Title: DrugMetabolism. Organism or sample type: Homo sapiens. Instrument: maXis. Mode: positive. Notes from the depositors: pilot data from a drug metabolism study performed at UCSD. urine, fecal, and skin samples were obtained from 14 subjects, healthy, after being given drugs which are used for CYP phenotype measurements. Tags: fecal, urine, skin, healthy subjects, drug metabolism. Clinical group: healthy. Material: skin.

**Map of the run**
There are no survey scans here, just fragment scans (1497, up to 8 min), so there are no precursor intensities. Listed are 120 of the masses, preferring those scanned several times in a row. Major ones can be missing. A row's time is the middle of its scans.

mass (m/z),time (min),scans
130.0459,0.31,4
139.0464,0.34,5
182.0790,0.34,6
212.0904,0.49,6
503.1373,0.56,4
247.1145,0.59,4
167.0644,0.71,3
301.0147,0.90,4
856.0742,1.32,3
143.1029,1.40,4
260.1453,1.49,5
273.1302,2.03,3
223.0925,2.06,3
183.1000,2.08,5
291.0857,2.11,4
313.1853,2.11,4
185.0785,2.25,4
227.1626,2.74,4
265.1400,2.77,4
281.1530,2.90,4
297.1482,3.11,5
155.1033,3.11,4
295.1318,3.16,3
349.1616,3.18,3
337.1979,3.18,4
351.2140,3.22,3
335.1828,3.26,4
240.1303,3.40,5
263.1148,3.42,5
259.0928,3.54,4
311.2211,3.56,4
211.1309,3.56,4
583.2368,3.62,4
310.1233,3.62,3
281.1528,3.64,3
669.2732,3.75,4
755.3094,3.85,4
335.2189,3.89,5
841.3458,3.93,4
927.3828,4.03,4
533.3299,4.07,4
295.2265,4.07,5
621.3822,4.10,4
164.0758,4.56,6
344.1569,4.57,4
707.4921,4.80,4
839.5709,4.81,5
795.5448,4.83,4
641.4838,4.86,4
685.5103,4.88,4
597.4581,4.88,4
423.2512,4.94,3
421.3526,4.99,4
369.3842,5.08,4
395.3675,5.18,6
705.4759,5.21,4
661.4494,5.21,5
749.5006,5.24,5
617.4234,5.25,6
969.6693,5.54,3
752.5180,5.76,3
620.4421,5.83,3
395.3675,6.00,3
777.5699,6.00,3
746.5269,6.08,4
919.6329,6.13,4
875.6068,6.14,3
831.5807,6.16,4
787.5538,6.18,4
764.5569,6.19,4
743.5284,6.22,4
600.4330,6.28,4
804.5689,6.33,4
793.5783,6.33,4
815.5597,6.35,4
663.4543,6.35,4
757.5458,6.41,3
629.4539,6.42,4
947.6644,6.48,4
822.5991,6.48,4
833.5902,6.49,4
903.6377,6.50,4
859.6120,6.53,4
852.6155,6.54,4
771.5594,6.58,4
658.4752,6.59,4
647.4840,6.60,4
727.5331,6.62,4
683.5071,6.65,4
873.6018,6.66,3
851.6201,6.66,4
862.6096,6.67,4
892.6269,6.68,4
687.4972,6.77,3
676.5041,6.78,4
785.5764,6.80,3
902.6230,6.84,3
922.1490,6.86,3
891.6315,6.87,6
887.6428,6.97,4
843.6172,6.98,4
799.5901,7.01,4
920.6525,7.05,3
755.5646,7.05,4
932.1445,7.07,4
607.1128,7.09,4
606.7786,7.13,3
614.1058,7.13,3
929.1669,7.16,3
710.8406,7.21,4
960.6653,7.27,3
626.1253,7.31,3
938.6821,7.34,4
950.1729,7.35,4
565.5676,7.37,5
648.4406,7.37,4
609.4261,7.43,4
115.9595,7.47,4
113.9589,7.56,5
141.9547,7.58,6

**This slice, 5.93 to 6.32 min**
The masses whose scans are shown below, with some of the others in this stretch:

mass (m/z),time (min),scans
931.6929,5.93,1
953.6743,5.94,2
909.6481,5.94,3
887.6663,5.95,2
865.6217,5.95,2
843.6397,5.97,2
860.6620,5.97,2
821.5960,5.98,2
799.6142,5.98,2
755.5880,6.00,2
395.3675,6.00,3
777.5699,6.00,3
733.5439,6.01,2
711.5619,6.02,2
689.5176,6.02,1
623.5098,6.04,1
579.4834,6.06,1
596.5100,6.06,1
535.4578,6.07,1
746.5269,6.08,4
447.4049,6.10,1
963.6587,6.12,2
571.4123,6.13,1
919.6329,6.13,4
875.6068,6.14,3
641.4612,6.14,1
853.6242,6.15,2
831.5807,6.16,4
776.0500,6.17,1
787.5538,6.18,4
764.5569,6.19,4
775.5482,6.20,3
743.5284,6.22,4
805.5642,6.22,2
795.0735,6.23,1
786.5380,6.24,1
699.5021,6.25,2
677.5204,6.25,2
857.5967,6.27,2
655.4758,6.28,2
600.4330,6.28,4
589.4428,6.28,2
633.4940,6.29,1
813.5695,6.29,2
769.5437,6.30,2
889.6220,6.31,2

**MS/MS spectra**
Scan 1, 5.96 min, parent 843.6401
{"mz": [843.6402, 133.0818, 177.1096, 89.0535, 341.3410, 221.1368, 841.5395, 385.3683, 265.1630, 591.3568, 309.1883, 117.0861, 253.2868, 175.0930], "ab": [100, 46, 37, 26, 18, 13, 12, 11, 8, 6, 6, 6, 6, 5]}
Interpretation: Assigned product ions: 341.3410 C22H45O2+, 221.1368 C10H21O5+, 177.1096 C8H17O4+. Tentative composition C44H91O14+.

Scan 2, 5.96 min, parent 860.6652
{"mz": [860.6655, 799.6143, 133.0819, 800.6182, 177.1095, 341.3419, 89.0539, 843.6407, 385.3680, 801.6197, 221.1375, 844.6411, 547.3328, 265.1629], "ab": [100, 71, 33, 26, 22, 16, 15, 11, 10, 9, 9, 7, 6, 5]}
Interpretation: Neutral losses: NH3 to 843.6407. Fragment formulas: 843.6407 C44H91O14+, 799.6143 C42H87O13+, 385.3680 C24H49O3+, 341.3419 C22H45O2+, 221.1375 C10H21O5+, 177.1095 C8H17O4+. Tentatively CCCCCCCCCCCCCCCCCCOCCOCCOCCOCCOCCOCCOCCOCCOCCOCCOCCOCCOCCO or a related isomer (C44H90O14, [M+NH4]+). Class: Organooxygen compounds.

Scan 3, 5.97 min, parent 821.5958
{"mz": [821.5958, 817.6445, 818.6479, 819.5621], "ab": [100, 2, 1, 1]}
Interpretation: Tentative composition C42H86NaO13+. Another ion of the same compound would help confirm this.

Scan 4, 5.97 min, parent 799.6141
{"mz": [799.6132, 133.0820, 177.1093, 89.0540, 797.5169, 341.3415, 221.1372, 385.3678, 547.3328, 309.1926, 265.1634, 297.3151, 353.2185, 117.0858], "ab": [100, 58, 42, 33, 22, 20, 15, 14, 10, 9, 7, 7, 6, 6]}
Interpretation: Tentative composition C42H87O13+. Some main peaks are unassigned, so the spectrum may be mixed.

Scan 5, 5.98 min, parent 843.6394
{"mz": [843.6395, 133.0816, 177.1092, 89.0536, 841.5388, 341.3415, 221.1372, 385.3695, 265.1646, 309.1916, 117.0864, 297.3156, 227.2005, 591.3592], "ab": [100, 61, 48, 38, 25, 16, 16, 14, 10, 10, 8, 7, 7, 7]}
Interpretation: Appears at about the same time as scan 2, and together they fit one molecule, C44H90O14, as [M+NH4]+ there and [M+H]+ here. The ion is then C44H91O14+.

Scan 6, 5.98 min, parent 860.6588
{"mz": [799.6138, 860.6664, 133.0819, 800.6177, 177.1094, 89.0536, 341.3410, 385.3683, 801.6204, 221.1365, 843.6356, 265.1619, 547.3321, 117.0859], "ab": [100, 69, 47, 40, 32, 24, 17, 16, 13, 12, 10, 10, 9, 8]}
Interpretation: Neutral losses: NH3 to 843.6356. Fragments: 799.6138 C42H87O13+, 341.3410 C22H45O2+. Tentatively CCCCCCCCCCCCCCCCCCOCCOCCOCCOCCOCCOCCOCCOCCOCCOCCOCCOCCOCCO or a related isomer (C44H90O14, [M+NH4]+).

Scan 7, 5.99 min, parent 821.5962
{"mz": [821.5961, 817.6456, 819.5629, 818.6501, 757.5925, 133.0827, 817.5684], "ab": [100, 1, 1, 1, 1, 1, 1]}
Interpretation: Tentative composition C42H86NaO13+. Another ion of the same compound would help confirm this.

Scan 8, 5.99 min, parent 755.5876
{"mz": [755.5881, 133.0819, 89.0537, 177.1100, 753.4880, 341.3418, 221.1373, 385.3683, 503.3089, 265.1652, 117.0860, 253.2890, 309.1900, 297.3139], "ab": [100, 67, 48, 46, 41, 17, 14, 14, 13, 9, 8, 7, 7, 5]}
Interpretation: Fragments: 385.3683 C24H49O3+, 341.3418 C22H45O2+, 221.1373 C10H21O5+, 177.1100 C8H17O4+. Composition C40H83O12+; not identified further.

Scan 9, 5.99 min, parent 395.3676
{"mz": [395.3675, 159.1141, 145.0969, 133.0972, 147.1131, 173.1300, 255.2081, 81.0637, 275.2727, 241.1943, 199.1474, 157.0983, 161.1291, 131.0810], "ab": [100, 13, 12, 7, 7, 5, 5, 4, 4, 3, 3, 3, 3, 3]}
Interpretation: Tentative composition C29H47+. A better scan would help confirm this.

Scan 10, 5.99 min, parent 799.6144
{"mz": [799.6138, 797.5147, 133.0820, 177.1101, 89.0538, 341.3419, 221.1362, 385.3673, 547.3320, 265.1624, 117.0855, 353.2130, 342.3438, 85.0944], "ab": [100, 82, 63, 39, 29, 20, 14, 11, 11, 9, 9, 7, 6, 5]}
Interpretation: Assigned product ions: 385.3673 C24H49O3+, 341.3419 C22H45O2+, 221.1362 C10H21O5+, 177.1101 C8H17O4+. Tentative composition C42H87O13+.

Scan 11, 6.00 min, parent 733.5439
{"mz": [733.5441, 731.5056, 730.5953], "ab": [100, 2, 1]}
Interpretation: Tentative composition C38H78NaO11+. Another ion of the same compound would help confirm this.

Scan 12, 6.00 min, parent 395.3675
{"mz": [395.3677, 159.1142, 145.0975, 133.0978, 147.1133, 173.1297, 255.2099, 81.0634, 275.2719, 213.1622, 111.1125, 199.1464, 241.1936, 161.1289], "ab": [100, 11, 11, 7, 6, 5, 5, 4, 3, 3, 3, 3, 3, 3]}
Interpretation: Tentative composition C29H47+. A better scan would help confirm this.

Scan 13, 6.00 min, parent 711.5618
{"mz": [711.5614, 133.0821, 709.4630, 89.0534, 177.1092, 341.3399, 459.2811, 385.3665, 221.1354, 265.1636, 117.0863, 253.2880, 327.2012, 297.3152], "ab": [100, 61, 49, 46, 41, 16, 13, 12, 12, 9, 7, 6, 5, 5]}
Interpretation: Assigned product ions: 459.2811 C20H43O11+, 385.3665 C24H49O3+, 341.3399 C22H45O2+, 265.1636 C12H25O6+. Composition C38H79O11+; not identified further. Some main peaks are unassigned, so the spectrum may be mixed.

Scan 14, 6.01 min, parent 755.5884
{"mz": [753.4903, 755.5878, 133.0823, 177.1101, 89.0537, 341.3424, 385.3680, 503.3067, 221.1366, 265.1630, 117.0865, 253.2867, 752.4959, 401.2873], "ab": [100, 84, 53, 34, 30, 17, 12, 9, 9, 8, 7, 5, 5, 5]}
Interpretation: Tentative composition C40H83O12+. Another ion of the same compound would help confirm this. Some main peaks are unassigned, so the spectrum may be mixed.

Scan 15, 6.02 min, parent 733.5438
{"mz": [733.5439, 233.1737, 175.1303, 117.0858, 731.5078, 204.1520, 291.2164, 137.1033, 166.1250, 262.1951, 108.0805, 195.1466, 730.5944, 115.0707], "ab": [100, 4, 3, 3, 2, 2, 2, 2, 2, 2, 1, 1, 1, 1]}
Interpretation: Tentative composition C38H78NaO11+. Another ion of the same compound would help confirm this.

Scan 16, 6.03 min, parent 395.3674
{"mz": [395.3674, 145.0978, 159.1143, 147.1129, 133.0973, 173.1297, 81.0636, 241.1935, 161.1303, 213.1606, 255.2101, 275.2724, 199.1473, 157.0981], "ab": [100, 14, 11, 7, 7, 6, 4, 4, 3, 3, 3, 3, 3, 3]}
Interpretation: Tentative composition C29H47+. A better scan would help confirm this.

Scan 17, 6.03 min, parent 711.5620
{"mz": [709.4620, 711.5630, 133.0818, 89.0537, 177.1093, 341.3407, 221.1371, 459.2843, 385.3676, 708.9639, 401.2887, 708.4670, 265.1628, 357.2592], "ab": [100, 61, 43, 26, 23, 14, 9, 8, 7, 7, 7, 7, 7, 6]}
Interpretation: Fragments: 385.3676 C24H49O3+, 341.3407 C22H45O2+, 265.1628 C12H25O6+. Likely formula C38H78O11 ([M+H]+, ion C38H79O11+). Some main peaks are unassigned, so the spectrum may be mixed.

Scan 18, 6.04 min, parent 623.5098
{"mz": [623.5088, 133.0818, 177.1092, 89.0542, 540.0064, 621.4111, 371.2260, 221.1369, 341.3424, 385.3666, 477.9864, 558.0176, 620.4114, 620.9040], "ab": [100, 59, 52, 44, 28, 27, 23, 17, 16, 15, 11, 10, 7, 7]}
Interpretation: Fragment formulas: 385.3666 C24H49O3+, 371.2260 C16H35O9+, 341.3424 C22H45O2+. Likely formula C34H70O9 ([M+H]+, ion C34H71O9+).

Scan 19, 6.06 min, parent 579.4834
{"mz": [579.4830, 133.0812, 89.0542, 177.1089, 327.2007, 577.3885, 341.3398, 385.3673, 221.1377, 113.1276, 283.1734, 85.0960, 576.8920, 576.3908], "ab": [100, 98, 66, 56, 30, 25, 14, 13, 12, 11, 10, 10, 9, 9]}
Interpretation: Assigned ions: 341.3398 C22H45O2+, 327.2007 C14H31O8+. Composition C32H67O8+; not identified further. Some main peaks are unassigned, so the spectrum may be mixed.

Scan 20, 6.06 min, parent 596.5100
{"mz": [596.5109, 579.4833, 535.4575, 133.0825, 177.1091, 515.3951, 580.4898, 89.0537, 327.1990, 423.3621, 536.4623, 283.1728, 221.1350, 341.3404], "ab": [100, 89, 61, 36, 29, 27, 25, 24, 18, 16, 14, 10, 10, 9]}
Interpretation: Composition C32H70NO8+; not identified further. Another ion of the same compound would help confirm this.

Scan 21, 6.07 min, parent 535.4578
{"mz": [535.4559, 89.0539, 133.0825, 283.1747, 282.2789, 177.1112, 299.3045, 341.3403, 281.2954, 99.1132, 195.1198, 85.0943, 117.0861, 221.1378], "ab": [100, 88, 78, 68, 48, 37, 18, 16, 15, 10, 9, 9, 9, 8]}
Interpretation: Peaks explained: 341.3403 C22H45O2+, 283.1747 C12H27O7+, 195.1198 C8H19O5+. Tentative composition C30H63O7+. Some main peaks are unassigned, so the spectrum may be mixed.

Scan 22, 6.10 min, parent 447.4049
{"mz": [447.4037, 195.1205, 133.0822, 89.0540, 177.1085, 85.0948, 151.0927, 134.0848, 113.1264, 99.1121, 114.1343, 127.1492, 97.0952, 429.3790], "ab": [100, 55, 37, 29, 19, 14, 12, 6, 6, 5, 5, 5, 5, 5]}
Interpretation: Assigned product ions: 195.1205 C8H19O5+, 127.1492 C9H19+. Likely formula C26H54O5 ([M+H]+, ion C26H55O5+).

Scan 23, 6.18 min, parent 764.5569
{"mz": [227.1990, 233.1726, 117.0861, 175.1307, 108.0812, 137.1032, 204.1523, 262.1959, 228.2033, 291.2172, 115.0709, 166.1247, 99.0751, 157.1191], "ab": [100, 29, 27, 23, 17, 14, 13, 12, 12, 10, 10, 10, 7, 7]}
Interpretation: A weak lead: HexCer 36:2;O3, C42H79NO9, [M+Na]+. Another ion of the same compound would help confirm this.

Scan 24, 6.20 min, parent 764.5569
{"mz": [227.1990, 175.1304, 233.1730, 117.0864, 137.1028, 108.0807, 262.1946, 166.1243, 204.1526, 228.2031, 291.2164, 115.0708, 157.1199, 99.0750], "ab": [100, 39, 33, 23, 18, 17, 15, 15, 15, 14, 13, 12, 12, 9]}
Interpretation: A weak lead: HexCer 36:2;O3, C42H79NO9, [M+Na]+. Another ion of the same compound would help confirm this.

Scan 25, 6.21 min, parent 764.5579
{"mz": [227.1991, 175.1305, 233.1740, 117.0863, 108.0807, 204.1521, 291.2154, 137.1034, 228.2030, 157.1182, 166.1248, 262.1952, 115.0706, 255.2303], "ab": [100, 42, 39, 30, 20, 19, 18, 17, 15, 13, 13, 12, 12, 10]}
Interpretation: A weak lead: HexCer 36:2;O3, C42H79NO9, [M+Na]+. Another ion of the same compound would help confirm this.

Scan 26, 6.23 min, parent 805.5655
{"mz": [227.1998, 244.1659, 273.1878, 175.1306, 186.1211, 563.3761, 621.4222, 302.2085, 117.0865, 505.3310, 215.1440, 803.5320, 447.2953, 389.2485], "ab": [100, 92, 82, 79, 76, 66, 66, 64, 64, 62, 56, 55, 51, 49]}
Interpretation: A weak lead: PC 38:7, C46H78NO8P, [M+H]+. The selected precursor is its M+1 isotope peak.

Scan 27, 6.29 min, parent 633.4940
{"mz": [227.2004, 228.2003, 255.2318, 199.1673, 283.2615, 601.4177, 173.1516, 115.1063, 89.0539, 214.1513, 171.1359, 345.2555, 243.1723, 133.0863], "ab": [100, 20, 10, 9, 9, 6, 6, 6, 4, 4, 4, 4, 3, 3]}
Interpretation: Candidate ion formulas, none certain: C34H70N2O6P+, score 0.14.

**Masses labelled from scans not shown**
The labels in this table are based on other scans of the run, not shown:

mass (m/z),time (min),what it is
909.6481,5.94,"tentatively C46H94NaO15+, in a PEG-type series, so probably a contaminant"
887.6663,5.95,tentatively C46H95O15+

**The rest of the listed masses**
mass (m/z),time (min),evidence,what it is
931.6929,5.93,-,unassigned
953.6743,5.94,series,"probably an ethoxylated polymer, one of a series 44.026 Da apart in neutral mass"
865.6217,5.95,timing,"probably [M+Na]+ of the molecule that gives 860.6620 (C44H90O14), usually a lab contaminant"
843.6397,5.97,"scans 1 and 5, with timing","probably [M+H]+ of the molecule that gives 860.6620 (C44H90O14), usually a lab contaminant"
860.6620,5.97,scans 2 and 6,"tentatively CCCCCCCCCCCCCCCCCCOCCOCCOCCOCCOCCOCCOCCOCCOCCOCCOCCOCCOCCO or an isomer, C44H90O14 [M+NH4]+, usually a lab contaminant"
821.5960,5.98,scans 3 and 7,"tentatively C42H86NaO13+, in a PEG-type series, so probably a contaminant"
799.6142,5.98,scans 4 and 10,tentatively C42H87O13+ (the spectrum may be mixed)
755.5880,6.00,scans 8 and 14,probably C40H83O12+
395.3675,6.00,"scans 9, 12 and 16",tentatively C29H47+
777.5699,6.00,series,"probably an ethoxylated polymer, one of a series 44.026 Da apart in neutral mass"
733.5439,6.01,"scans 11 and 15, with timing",probably [M+Na]+ of the molecule that gives 711.5619 (C38H78O11)
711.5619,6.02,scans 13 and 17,probably C38H78O11 [M+H]+ (the spectrum may be mixed)
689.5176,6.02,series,"probably an ethoxylated polymer, one of a series 44.026 Da apart in neutral mass"
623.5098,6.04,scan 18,probably C34H70O9 [M+H]+
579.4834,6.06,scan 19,probably C32H67O8+ (the spectrum may be mixed)
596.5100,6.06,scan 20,probably C32H70NO8+
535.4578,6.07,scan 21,tentatively C30H63O7+ (the spectrum may be mixed)
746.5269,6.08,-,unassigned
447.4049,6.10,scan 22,probably C26H54O5 [M+H]+
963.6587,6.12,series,"probably an ethoxylated polymer, one of a series 44.026 Da apart in neutral mass"
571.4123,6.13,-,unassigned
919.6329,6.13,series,"probably an ethoxylated polymer, one of a series 44.026 Da apart in neutral mass"
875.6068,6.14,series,"probably an ethoxylated polymer, one of a series 44.026 Da apart in neutral mass"
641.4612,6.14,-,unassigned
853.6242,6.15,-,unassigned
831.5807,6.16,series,"probably an ethoxylated polymer, one of a series 44.026 Da apart in neutral mass"
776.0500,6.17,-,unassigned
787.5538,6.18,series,"probably an ethoxylated polymer, one of a series 44.026 Da apart in neutral mass"
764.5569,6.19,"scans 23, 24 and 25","tentatively HexCer 36:2;O3, C42H79NO9 [M+Na]+"
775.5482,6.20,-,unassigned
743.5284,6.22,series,"probably an ethoxylated polymer, one of a series 44.026 Da apart in neutral mass"
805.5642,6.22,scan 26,perhaps an isotope peak of C46H79NO8P+
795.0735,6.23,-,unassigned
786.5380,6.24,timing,probably [M+2Na-H]+ of the molecule that gives 764.5569 (tentatively HexCer 36:2;O3)
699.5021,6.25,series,"probably an ethoxylated polymer, one of a series 44.026 Da apart in neutral mass"
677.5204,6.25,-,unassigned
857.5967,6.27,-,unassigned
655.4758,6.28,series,"probably an ethoxylated polymer, one of a series 44.026 Da apart in neutral mass"
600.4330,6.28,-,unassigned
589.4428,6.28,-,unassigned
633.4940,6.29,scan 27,unassigned
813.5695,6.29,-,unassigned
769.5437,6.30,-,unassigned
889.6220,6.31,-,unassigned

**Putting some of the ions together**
- At 5.97 min, 3 masses probably come from one molecule, tentatively CCCCCCCCCCCCCCCCCCOCCOCCOCCOCCOCCOCCOCCOCCOCCOCCOCCOCCOCCO or an isomer (C44H90O14), usually a lab contaminant: 860.6620 [M+NH4]+, 843.6397 [M+H]+ and 865.6217 [M+Na]+.
- At 6.02 min, 2 masses probably come from one molecule, C38H78O11: 711.5619 [M+H]+ and 733.5439 [M+Na]+.
- At 6.19 min, 2 masses probably come from one molecule, tentatively HexCer 36:2;O3 (C42H79NO9): 764.5569 [M+Na]+ and 786.5380 [M+2Na-H]+.